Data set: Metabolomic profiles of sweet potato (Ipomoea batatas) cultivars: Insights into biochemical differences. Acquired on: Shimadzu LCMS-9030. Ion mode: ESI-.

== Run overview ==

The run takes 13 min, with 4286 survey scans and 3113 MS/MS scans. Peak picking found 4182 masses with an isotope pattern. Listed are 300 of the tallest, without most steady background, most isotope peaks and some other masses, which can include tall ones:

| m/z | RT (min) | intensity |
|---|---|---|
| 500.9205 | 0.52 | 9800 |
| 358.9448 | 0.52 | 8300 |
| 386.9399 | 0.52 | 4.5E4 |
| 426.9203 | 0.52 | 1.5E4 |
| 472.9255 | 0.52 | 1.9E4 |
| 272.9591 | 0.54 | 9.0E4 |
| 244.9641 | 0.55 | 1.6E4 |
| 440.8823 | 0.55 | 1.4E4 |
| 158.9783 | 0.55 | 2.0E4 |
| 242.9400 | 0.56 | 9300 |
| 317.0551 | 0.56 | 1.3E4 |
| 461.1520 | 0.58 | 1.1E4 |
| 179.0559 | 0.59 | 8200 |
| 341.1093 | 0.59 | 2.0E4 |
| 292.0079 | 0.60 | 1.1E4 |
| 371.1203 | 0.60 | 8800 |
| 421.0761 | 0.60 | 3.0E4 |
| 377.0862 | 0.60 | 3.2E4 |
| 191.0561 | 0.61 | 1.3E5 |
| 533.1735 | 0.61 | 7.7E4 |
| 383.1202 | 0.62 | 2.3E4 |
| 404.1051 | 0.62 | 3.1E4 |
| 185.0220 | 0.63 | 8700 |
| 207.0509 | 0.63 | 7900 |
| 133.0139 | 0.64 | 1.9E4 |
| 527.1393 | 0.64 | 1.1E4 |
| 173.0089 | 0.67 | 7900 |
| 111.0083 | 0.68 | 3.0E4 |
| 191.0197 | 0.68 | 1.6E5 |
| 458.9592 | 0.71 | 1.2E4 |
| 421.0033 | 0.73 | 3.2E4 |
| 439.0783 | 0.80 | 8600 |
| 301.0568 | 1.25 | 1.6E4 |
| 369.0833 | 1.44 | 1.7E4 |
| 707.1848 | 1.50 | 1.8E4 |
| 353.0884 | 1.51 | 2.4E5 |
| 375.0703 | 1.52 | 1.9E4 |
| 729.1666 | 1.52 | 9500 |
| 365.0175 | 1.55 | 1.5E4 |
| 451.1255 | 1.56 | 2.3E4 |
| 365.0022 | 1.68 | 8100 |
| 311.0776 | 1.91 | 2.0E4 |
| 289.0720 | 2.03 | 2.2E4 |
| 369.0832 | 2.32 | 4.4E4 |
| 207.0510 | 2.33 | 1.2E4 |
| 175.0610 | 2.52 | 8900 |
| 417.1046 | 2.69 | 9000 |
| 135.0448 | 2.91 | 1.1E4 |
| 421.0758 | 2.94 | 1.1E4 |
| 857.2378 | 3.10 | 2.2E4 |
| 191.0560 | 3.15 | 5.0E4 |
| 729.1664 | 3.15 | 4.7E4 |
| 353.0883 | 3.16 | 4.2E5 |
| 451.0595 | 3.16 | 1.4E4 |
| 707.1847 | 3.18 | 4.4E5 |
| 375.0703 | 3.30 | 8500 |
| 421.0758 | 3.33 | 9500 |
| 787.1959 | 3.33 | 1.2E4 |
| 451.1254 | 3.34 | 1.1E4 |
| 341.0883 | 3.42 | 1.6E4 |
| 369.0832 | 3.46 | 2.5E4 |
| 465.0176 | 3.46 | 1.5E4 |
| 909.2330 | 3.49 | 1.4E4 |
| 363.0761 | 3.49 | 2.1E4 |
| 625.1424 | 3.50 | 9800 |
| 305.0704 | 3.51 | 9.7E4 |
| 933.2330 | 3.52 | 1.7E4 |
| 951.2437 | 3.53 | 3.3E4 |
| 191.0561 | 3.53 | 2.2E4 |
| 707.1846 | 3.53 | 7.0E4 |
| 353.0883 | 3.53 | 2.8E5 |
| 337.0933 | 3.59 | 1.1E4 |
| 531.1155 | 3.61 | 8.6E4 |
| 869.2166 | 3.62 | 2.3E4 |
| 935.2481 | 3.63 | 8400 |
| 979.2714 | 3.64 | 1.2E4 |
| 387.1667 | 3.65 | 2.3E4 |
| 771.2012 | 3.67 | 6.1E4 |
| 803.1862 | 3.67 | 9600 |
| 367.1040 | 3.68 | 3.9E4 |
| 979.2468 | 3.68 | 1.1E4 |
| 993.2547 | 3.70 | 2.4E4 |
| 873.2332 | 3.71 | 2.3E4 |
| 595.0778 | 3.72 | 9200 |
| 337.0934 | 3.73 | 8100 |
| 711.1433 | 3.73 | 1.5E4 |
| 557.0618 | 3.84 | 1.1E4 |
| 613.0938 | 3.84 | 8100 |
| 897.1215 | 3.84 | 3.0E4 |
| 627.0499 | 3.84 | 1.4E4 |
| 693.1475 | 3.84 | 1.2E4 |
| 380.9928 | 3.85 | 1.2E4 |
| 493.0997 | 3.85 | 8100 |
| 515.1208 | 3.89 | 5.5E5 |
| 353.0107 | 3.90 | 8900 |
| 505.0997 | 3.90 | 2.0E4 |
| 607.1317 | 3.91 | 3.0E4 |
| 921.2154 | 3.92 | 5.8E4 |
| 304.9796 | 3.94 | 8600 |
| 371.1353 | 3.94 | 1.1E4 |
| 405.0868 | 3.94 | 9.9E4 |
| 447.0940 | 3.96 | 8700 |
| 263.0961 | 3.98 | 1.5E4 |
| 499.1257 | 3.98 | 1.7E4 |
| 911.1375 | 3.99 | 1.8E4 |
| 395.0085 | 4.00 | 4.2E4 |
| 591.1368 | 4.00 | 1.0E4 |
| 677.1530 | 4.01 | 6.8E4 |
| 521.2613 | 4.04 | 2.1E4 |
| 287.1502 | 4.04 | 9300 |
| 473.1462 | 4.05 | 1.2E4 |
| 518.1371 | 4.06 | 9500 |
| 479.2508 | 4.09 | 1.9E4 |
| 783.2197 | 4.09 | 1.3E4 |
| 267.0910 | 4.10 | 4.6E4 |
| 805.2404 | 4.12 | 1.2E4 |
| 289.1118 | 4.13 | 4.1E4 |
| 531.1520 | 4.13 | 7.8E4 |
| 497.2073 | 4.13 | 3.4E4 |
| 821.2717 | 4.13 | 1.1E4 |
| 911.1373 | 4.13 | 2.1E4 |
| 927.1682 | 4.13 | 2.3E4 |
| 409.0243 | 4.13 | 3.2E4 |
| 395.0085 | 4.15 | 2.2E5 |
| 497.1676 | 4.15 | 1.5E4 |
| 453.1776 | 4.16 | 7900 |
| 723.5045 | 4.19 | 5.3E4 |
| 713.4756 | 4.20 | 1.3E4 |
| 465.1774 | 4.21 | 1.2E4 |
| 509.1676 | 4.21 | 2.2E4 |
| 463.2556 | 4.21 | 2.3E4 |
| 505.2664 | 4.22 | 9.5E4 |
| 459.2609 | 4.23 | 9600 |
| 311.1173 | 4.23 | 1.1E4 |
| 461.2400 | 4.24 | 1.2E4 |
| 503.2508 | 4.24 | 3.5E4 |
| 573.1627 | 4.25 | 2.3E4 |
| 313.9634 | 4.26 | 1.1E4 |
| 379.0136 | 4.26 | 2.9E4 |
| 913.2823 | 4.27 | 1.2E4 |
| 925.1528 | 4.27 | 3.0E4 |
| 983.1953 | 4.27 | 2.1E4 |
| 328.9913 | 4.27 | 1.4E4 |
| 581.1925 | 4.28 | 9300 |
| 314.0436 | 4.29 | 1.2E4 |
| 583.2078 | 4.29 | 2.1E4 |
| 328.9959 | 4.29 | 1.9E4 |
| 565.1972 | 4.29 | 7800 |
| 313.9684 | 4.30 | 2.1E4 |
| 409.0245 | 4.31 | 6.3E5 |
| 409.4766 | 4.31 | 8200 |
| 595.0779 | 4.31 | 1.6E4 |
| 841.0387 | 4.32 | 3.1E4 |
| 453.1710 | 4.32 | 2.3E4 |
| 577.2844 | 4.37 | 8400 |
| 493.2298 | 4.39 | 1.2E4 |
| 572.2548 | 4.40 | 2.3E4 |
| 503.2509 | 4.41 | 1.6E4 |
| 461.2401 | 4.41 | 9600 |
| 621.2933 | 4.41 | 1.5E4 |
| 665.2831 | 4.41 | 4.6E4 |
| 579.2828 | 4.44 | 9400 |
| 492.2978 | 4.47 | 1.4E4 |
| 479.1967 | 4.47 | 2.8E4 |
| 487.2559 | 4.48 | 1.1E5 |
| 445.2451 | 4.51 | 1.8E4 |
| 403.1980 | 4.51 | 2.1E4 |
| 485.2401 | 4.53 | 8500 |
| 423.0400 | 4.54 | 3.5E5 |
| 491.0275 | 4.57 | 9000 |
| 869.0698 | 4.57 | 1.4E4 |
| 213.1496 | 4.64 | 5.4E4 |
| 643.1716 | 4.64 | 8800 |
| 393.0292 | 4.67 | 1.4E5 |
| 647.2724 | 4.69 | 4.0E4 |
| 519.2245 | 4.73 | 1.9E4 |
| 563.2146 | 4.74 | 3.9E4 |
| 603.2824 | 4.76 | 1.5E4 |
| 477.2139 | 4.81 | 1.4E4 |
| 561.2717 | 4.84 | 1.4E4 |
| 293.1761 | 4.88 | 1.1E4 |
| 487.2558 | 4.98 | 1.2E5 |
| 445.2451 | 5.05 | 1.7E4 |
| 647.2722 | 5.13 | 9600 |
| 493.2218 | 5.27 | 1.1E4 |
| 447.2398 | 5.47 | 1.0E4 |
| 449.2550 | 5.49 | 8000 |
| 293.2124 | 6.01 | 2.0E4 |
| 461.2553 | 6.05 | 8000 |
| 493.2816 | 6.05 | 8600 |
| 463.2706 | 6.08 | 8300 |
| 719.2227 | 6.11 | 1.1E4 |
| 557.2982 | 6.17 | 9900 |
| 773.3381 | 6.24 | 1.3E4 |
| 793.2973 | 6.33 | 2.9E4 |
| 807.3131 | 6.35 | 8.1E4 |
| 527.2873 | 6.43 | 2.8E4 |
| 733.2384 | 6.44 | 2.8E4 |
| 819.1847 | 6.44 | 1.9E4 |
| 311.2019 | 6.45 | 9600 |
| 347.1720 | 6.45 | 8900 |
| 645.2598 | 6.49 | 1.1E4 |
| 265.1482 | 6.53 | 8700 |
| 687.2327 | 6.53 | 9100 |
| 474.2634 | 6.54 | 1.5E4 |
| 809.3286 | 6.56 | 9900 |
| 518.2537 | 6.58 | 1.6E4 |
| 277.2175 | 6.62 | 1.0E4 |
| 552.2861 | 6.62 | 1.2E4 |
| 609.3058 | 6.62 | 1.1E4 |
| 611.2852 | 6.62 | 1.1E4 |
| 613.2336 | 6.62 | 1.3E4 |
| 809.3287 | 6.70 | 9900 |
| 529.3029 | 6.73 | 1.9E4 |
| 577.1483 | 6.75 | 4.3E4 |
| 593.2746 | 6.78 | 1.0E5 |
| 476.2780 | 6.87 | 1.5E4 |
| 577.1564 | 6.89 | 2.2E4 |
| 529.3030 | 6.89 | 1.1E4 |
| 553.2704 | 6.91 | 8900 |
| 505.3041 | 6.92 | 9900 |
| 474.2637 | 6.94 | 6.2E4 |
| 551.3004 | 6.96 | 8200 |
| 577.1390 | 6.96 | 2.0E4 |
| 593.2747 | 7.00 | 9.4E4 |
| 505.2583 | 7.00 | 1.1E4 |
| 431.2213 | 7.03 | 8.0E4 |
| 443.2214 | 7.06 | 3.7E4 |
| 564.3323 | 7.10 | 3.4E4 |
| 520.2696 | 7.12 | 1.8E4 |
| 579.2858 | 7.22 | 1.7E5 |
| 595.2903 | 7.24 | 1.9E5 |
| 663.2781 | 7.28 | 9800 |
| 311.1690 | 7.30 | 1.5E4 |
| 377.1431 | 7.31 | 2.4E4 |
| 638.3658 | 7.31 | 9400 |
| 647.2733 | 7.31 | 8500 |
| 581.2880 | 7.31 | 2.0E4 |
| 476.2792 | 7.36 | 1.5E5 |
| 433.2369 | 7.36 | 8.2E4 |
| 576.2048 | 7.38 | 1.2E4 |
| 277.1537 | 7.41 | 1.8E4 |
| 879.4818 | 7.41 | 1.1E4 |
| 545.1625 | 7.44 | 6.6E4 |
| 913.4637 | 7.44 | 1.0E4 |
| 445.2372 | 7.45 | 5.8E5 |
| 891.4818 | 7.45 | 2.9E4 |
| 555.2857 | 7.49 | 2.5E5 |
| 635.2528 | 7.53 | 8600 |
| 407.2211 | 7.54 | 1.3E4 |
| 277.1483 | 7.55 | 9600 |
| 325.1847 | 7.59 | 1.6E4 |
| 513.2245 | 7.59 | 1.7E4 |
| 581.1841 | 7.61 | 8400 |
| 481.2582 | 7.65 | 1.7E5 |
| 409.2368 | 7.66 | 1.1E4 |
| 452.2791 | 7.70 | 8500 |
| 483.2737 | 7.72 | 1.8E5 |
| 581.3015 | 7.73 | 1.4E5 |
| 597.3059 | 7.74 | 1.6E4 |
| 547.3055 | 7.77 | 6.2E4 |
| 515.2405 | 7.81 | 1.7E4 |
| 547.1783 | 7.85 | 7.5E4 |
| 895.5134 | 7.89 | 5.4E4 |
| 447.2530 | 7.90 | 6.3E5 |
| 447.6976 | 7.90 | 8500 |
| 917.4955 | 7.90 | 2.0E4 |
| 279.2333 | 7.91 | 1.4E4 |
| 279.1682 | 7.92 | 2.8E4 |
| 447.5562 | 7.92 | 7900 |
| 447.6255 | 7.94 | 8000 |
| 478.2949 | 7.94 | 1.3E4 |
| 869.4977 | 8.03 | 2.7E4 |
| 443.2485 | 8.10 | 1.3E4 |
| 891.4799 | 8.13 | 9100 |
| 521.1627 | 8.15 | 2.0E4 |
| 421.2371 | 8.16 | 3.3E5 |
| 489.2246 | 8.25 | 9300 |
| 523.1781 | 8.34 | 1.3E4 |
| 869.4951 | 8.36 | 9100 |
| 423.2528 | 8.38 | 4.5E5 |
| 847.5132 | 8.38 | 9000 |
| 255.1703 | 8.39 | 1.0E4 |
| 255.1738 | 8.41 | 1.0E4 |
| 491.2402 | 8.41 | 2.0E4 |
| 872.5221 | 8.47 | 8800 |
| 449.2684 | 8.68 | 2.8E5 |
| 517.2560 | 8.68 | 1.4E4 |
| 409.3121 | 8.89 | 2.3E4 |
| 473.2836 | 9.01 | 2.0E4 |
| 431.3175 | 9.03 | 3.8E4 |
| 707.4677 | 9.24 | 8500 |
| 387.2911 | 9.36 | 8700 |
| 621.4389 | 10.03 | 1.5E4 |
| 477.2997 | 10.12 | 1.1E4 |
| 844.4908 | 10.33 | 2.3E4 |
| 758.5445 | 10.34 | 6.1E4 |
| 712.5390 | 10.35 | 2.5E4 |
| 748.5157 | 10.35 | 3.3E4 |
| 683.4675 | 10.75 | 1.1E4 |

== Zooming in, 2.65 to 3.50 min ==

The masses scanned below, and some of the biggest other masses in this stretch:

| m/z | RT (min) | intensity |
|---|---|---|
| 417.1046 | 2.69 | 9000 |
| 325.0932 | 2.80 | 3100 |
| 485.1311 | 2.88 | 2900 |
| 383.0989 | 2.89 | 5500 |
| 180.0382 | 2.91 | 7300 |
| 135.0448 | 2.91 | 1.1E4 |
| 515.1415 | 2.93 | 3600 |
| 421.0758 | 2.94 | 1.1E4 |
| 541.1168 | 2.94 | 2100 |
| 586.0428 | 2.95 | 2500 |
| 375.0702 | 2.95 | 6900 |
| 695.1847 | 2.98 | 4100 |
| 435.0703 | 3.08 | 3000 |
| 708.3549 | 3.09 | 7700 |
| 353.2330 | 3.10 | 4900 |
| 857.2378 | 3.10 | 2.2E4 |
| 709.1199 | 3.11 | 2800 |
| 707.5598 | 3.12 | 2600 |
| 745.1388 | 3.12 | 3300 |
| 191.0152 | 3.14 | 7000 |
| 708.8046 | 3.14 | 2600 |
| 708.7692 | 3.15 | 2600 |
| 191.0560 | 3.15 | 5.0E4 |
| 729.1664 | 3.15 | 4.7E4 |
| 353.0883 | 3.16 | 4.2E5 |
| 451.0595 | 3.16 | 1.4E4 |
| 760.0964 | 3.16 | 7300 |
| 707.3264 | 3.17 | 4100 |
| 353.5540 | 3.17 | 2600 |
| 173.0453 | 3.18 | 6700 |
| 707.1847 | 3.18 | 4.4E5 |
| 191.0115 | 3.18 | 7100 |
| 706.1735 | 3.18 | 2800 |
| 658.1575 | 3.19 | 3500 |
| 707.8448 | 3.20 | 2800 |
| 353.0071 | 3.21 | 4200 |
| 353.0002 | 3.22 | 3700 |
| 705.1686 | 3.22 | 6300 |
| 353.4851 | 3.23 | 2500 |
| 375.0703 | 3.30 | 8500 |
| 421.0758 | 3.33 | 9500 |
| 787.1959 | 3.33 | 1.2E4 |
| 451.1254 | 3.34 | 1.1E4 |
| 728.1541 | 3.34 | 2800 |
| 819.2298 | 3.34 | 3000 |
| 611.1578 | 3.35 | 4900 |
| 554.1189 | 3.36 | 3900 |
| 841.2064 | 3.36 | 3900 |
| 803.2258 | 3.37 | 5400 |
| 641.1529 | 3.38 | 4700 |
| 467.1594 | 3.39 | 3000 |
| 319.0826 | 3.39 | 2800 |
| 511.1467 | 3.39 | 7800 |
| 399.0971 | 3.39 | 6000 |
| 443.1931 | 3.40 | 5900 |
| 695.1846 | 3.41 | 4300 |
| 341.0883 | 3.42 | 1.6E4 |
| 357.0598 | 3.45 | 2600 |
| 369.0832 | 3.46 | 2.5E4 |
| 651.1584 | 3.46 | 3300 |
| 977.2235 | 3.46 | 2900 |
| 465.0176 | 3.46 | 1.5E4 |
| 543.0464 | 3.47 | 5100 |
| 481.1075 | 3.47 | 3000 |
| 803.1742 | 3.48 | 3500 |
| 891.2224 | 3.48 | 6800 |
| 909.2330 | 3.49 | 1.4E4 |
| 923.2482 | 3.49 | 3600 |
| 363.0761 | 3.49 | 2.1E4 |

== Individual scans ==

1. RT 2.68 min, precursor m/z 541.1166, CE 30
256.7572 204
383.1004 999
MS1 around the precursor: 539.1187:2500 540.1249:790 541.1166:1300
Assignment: Ion formula probably C30H21O10-. A better scan would help confirm this.

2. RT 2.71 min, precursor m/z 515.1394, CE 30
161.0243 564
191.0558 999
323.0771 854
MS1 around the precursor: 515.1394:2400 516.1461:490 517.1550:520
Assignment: Ion formula probably C22H27O14-.
Fragment ions:
  323.0771 = C15H15O8-
  191.0558 = C7H11O6-
  161.0243 = C9H5O3-

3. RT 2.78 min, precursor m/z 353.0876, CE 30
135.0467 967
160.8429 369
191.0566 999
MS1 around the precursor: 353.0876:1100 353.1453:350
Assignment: Ion formula C16H17O9-; adduct and structure open. A better scan would help confirm this. Much of the strong signal is not assigned to this ion.

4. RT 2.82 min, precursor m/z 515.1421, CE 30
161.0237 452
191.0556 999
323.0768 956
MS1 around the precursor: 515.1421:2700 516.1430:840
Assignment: Ion formula probably C22H27O14-. A better scan would help confirm this.
Fragment ions:
  323.0768 = C15H15O8-
  191.0556 = C7H11O6-
  161.0237 = C9H5O3-

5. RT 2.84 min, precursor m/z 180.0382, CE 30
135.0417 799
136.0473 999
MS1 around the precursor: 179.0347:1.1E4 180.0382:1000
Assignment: Ion formula probably C9H7O4-. The selected precursor is its M+1 isotope peak.

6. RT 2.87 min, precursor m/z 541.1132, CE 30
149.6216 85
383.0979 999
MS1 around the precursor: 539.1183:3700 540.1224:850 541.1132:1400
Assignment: Ion formula probably C30H21O10-. A better scan would help confirm this.

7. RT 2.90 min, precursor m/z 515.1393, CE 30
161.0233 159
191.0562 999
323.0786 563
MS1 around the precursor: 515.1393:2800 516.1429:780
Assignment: Ion formula probably C22H27O14-.
Fragment ions:
  323.0786 = C15H15O8-
  191.0562 = C7H11O6-
  161.0233 = C9H5O3-

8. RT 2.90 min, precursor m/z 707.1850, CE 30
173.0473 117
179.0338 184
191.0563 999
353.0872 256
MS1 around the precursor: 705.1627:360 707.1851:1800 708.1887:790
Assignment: Elutes with scan 3, and together they fit one molecule, C16H18O9, as [M-H]- there and [2M-H]- here. That would make the ion C32H35O18-.
Fragment ions:
  353.0872 = C16H17O9-
  191.0563 = C7H11O6-
  179.0338 = C9H7O4-

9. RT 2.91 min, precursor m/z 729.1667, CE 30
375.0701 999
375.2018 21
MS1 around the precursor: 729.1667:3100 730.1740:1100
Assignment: Elutes with scan 3, and together they fit one molecule, C16H18O9, as [M-H]- there and [2M+Na-2H]- here. So this ion is probably C32H34NaO18-.

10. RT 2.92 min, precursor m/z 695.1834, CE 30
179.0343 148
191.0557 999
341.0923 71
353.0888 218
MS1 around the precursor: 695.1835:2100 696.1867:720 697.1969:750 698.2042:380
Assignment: Ion C31H35O18-, likely [M-H]- of C31H36O18; structure open.
Fragment ions:
  353.0888 = C16H17O9-
  191.0557 = C7H11O6-
  179.0343 = C9H7O4-

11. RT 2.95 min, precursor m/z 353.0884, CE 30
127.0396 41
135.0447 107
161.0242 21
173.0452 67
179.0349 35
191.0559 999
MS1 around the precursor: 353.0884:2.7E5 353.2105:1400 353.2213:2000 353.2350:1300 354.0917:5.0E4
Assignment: Putatively Chlorogenic Acid (C16H18O9, [M-H]-): O=C(C=Cc1ccc(O)c(O)c1)OC1CC(O)(C(=O)O)CC(O)C1O. Belongs to Organooxygen compounds.
Fragment ions:
  191.0559 = C7H11O6- quinate
  173.0452 = C7H9O5- from *C1CC(O)(C(=O)O)CC(O)C1O
  161.0242 = C9H5O3- from *C(=O)C=Cc1ccc(O)c(O)c1
  135.0447 = C8H7O2- from *C=Cc1ccc(O)c(O)c1
  127.0396 = C6H7O3-

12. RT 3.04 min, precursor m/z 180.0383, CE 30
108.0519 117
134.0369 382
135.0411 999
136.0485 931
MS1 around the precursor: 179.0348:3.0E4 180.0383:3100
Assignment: Ion formula probably C9H7O4-. The selected precursor is its M+1 isotope peak.

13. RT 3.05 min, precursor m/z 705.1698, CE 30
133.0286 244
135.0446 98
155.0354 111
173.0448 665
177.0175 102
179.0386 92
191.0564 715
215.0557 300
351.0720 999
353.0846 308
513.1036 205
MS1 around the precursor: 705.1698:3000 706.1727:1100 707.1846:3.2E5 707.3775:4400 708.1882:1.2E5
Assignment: Ion C32H33O18-, likely [M-H]- of C32H34O18; structure open. Class: Organooxygen compounds.
Fragment ions:
  513.1036 = C25H21O12-
  351.0720 = C16H15O9-
  215.0557 = C9H11O6-
  191.0564 = C7H11O6-
  173.0448 = C7H9O5-
  155.0354 = C7H7O4-
  135.0446 = C8H7O2-
  133.0286 = C8H5O2-

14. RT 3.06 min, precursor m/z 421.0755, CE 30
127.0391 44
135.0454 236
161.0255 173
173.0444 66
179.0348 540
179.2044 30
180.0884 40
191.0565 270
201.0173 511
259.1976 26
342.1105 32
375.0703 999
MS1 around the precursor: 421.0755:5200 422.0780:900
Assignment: Ion formula probably C17H18NaO11-. This ion alone may not settle the call.
Fragment ions:
  375.0703 = C16H16NaO9- loss of CH2O2
  201.0173 = C9H6NaO4-
  191.0565 = C7H11O6-
  179.0348 = C9H7O4-
  173.0444 = C7H9O5-
  135.0454 = C8H7O2-
  127.0391 = C6H7O3-

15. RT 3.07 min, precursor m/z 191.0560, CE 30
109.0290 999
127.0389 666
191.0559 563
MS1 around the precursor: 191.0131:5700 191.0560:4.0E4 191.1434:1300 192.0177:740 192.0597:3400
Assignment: Appears at about the same time as scan 11, which has this ion among its fragments, so it may be a piece broken off in the ion source. From this scan alone: Ion C7H11O6-, likely [M+HCOO]- of C6H10O4; structure open.
Candidates for C6H10O4 [M+HCOO]-, with the chance of each:
  0.47 Conduritol, OC1C=CC(O)C(O)C1O
  0.53 not listed
Fragment ions:
  191.0559 = C7H11O6- (precursor)
  127.0389 = C6H7O3- loss of CH2O2 + H2O
  109.0290 = C6H5O2-

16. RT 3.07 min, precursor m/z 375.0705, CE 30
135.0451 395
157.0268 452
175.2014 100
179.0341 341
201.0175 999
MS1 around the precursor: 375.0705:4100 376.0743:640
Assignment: Appears at about the same time as scan 14, which has this ion among its fragments, so it may be a piece broken off in the ion source. Going by this scan only: [M+Na-2H]- of C16H18O9, probably Chlorogenic Acid, O=C(C=Cc1ccc(O)c(O)c1)OC1CC(O)(C(=O)O)CC(O)C1O. Class: Cinnamic acids and derivatives. This ion alone may not settle the call.
Fragment ions:
  201.0175 = C9H6NaO4-
  179.0341 = C9H7O4- caffeate
  157.0268 = C8H6NaO2-
  135.0451 = C8H7O2- from *C=Cc1ccc(O)c(O)c1

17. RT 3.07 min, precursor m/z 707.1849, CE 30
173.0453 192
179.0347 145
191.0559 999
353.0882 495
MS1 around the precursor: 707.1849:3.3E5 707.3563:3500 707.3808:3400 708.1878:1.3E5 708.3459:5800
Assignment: Appears at about the same time as scan 11, and together they fit one molecule, C16H18O9, as [M-H]- there and [2M-H]- here. The ion is then C32H35O18-.
Fragment ions:
  353.0882 = C16H17O9-
  191.0559 = C7H11O6-
  179.0347 = C9H7O4-
  173.0453 = C7H9O5-

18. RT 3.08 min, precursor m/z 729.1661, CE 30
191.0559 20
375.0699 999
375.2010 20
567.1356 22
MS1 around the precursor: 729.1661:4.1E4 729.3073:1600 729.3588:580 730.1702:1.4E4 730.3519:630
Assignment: Comes out with scan 11, and the two masses fit one molecule, C16H18O9, as [M-H]- there and [2M+Na-2H]- here. That would make the ion C32H34NaO18-.

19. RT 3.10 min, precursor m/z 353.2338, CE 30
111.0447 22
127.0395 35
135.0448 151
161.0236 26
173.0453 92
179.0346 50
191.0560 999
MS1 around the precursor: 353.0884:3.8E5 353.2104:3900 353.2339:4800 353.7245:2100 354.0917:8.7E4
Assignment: Ion formula C20H33O5-; adduct and structure open. A better scan would help confirm this. Much of the strong signal is not assigned to this ion. The spectrum may be mixed.

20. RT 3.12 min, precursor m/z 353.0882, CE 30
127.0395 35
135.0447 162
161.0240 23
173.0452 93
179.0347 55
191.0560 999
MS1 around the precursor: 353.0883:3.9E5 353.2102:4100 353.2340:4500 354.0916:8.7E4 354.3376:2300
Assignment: C16H18O9, seen as [M-H]-. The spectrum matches Chlorogenic Acid, O=C(C=Cc1ccc(O)c(O)c1)OC1CC(O)(C(=O)O)CC(O)C1O (MSI level 2). Belongs to Organic oxygen compounds > Organooxygen compounds.
Fragment ions:
  191.0560 = C7H11O6- quinate
  173.0452 = C7H9O5- from *C1CC(O)(C(=O)O)CC(O)C1O
  161.0240 = C9H5O3- from *C(=O)C=Cc1ccc(O)c(O)c1
  135.0447 = C8H7O2- from *C=Cc1ccc(O)c(O)c1
  127.0395 = C6H7O3-

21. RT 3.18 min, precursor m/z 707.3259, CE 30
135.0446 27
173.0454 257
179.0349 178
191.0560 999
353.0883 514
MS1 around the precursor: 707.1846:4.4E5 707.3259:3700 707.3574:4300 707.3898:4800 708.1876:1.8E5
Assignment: Formula candidates: C29H56O17P- 0.41; C43H47O9- 0.14; C36H51O14- 0.13. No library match. The spectrum may be mixed.

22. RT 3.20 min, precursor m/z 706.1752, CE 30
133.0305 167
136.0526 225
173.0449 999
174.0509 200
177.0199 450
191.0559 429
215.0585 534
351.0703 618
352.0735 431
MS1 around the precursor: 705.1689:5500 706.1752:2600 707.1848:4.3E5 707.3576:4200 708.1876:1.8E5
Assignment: Ion C32H33O18-, likely [M-H]- of C32H34O18; structure open. The selected precursor is its M+1 isotope peak.

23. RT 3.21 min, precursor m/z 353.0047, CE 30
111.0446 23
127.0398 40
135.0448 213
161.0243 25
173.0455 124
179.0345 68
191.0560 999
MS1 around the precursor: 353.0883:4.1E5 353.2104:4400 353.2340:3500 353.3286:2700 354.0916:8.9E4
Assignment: Formula candidates: C10H14N2O6PS2- 0.23. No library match. The spectrum may be mixed.

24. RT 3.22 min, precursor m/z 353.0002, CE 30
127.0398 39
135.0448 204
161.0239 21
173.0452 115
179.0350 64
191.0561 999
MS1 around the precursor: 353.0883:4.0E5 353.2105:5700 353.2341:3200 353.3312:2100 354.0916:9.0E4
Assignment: Formula candidates: C8H11F2O11S- 0.97. Top candidate: [M-H]- of C8H12F2O11S. If C8H11F2O11S-: fragment formulas: 191.0561 C7H11O6-, 135.0448 C8H7O2-. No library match. The spectrum may be mixed.

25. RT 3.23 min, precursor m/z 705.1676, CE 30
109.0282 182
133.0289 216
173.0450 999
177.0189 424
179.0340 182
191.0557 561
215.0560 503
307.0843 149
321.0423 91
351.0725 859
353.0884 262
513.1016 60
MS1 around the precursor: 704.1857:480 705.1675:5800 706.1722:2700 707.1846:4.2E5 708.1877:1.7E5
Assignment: Ion formula C32H33O18-; adduct and structure open. Class: Organooxygen compounds.
Fragment ions:
  513.1016 = C25H21O12-
  353.0884 = C16H17O9-
  351.0725 = C16H15O9-
  215.0560 = C9H11O6-
  191.0557 = C7H11O6-
  179.0340 = C9H7O4-
  177.0189 = C9H5O4-
  173.0450 = C7H9O5-
  133.0289 = C8H5O2-

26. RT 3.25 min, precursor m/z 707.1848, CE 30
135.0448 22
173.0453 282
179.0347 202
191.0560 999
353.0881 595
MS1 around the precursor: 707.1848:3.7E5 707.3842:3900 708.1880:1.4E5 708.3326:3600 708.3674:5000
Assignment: This mass peaks at the same time as that of scan 11, and the two masses fit one molecule, C16H18O9, as [M-H]- there and [2M-H]- here. So this ion is probably C32H35O18-.
Fragment ions:
  353.0881 = C16H17O9-
  191.0560 = C7H11O6-
  179.0347 = C9H7O4-
  173.0453 = C7H9O5-

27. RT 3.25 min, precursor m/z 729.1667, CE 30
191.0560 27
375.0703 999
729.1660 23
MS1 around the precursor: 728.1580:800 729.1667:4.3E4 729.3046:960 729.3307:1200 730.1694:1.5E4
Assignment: This mass peaks at the same time as that of scan 11, and together they fit one molecule, C16H18O9, as [M-H]- there and [2M+Na-2H]- here. That would make the ion C32H34NaO18-.

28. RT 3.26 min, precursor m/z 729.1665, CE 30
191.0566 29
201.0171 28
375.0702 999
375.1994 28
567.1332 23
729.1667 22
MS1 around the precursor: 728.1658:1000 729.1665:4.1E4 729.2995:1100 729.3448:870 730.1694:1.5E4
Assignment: This mass peaks at the same time as that of scan 11, and together they fit one molecule, C16H18O9, as [M-H]- there and [2M+Na-2H]- here. That would make the ion C32H34NaO18-.

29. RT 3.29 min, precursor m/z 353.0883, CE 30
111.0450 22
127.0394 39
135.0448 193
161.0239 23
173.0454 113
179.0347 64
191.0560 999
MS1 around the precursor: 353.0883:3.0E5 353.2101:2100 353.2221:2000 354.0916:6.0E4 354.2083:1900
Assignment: Chlorogenic Acid, C16H18O9, [M-H]-, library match (level 2). SMILES O=C(C=Cc1ccc(O)c(O)c1)OC1CC(O)(C(=O)O)CC(O)C1O. Belongs to Organic oxygen compounds / Organooxygen compounds.
Fragment ions:
  191.0560 = C7H11O6- quinate
  173.0454 = C7H9O5- from *C1CC(O)(C(=O)O)CC(O)C1O
  161.0239 = C9H5O3- from *C(=O)C=Cc1ccc(O)c(O)c1
  135.0448 = C8H7O2- from *C=Cc1ccc(O)c(O)c1
  127.0394 = C6H7O3-
  111.0450 = C6H7O2-

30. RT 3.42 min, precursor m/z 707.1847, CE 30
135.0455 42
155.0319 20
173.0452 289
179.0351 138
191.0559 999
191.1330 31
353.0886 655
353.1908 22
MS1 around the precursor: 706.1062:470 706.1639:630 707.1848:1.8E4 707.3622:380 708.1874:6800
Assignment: This mass peaks at the same time as that of scan 11, and together they fit one molecule, C16H18O9, as [M-H]- there and [2M-H]- here. The ion is then C32H35O18-.
Fragment ions:
  353.0886 = C16H17O9-
  191.0559 = C7H11O6-
  179.0351 = C9H7O4-
  173.0452 = C7H9O5-
  135.0455 = C8H7O2-

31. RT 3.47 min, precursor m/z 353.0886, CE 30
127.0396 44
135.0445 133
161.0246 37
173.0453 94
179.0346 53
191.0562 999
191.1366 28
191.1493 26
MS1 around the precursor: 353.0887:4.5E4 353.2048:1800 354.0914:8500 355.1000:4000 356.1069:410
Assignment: Level 2: Chlorogenic Acid | C16H18O9 | [M-H]- | C1(O)(C(=O)O)CC(O)C(O)C(OC(=O)C=Cc2ccc(O)c(O)c2)C1. Class: Organooxygen compounds.
Fragment ions:
  191.0562 = C7H11O6- quinate
  173.0453 = C7H9O5- from *C1CC(O)(C(=O)O)CC(O)C1O
  161.0246 = C9H5O3- from *C(=O)C=Cc1ccc(O)c(O)c1
  135.0445 = C8H7O2- from *C=Cc1ccc(O)c(O)c1
  127.0396 = C6H7O3-

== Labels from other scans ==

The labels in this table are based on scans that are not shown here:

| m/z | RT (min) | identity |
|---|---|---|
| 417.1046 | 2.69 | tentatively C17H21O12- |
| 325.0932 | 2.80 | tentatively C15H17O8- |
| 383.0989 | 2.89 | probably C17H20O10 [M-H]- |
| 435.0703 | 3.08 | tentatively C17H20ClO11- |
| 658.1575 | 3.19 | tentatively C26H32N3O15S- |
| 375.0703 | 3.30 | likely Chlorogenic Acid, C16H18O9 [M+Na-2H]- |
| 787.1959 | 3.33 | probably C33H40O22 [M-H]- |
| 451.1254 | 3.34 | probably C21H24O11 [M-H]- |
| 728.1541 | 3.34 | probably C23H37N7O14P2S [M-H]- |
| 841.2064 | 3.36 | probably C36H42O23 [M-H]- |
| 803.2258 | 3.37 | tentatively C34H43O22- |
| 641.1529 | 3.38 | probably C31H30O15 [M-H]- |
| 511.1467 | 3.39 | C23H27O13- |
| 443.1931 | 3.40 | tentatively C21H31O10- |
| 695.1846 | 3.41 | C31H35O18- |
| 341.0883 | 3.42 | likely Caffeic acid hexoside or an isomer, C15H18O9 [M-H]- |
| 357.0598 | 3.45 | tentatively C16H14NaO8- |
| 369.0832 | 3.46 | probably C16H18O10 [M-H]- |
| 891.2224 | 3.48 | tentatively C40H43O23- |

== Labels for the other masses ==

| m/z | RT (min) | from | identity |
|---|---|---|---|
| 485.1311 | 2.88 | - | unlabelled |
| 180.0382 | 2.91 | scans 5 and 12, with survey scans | probably an isotope peak of 179.0348 |
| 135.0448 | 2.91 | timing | probably an in-source fragment of the molecule that gives 375.0702 (likely Chlorogenic Acid) |
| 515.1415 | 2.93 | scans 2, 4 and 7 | tentatively C22H27O14- |
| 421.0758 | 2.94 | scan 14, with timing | probably [M-H+HCOONa]- of the molecule that gives 375.0702 (likely Chlorogenic Acid) |
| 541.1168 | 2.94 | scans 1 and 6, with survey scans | probably an isotope peak of 539.1183, and not the ion that its scan alone suggests |
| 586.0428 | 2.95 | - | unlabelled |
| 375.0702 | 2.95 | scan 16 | likely Chlorogenic Acid, C16H18O9 [M+Na-2H]- |
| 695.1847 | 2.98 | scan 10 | probably C31H36O18 [M-H]- |
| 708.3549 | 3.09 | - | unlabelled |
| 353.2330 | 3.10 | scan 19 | probably C20H33O5- (the spectrum may be mixed) |
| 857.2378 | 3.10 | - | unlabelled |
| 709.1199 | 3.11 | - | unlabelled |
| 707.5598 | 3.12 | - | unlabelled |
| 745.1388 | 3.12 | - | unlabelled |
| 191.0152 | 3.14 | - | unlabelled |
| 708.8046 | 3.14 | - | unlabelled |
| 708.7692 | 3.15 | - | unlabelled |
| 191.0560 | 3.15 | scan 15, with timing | C7H11O6-, probably an in-source fragment of the molecule that gives 353.0883 (putatively Chlorogenic Acid) |
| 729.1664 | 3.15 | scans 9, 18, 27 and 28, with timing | probably [2M+Na-2H]- of the molecule that gives 353.0883 (putatively Chlorogenic Acid) |
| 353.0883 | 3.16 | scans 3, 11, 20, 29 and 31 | putatively Chlorogenic Acid, C16H18O9 [M-H]- |
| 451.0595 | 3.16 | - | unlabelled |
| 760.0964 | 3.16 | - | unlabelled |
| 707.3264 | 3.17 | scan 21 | unlabelled |
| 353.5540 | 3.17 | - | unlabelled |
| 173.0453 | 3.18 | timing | probably an in-source fragment of the molecule that gives 705.1686 (C32H34O18) |
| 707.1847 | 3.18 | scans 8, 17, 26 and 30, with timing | probably [2M-H]- of the molecule that gives 353.0883 (putatively Chlorogenic Acid) |
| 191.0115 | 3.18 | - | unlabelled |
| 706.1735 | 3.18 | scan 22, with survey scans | probably an isotope peak of 705.1686 |
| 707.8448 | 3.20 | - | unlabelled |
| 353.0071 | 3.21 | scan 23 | unlabelled |
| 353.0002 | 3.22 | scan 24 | unlabelled |
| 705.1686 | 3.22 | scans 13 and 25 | probably C32H34O18 [M-H]- |
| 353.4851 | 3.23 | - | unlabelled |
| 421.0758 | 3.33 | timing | probably [M-H+HCOONa]- of the molecule that gives 375.0703 (likely Chlorogenic Acid) |
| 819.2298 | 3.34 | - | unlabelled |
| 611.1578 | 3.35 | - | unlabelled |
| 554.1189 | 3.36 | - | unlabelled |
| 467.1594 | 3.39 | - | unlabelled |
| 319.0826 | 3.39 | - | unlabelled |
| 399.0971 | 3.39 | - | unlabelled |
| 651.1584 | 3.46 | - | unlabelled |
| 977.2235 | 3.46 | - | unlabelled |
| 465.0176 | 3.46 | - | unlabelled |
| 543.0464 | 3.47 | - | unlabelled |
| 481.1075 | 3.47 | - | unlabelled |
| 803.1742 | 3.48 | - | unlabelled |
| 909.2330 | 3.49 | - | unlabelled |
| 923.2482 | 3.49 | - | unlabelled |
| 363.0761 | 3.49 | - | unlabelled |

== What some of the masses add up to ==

- At 2.95 min, 3 masses probably come from one molecule, likely Chlorogenic Acid (C16H18O9): 375.0702 [M+Na-2H]-, 421.0758 [M-H+HCOONa]- and 135.0448 fragment.
- At 3.16 min, 4 masses probably come from one molecule, putatively Chlorogenic Acid (C16H18O9): 353.0883 [M-H]-, 707.1847 [2M-H]-, 729.1664 [2M+Na-2H]- and 191.0560 fragment.
- At 3.22 min, 2 masses probably come from one molecule, C32H34O18: 705.1686 [M-H]- and 173.0453 fragment.
- At 3.30 min, 2 masses probably come from one molecule, likely Chlorogenic Acid (C16H18O9): 375.0703 [M+Na-2H]- and 421.0758 [M-H+HCOONa]-.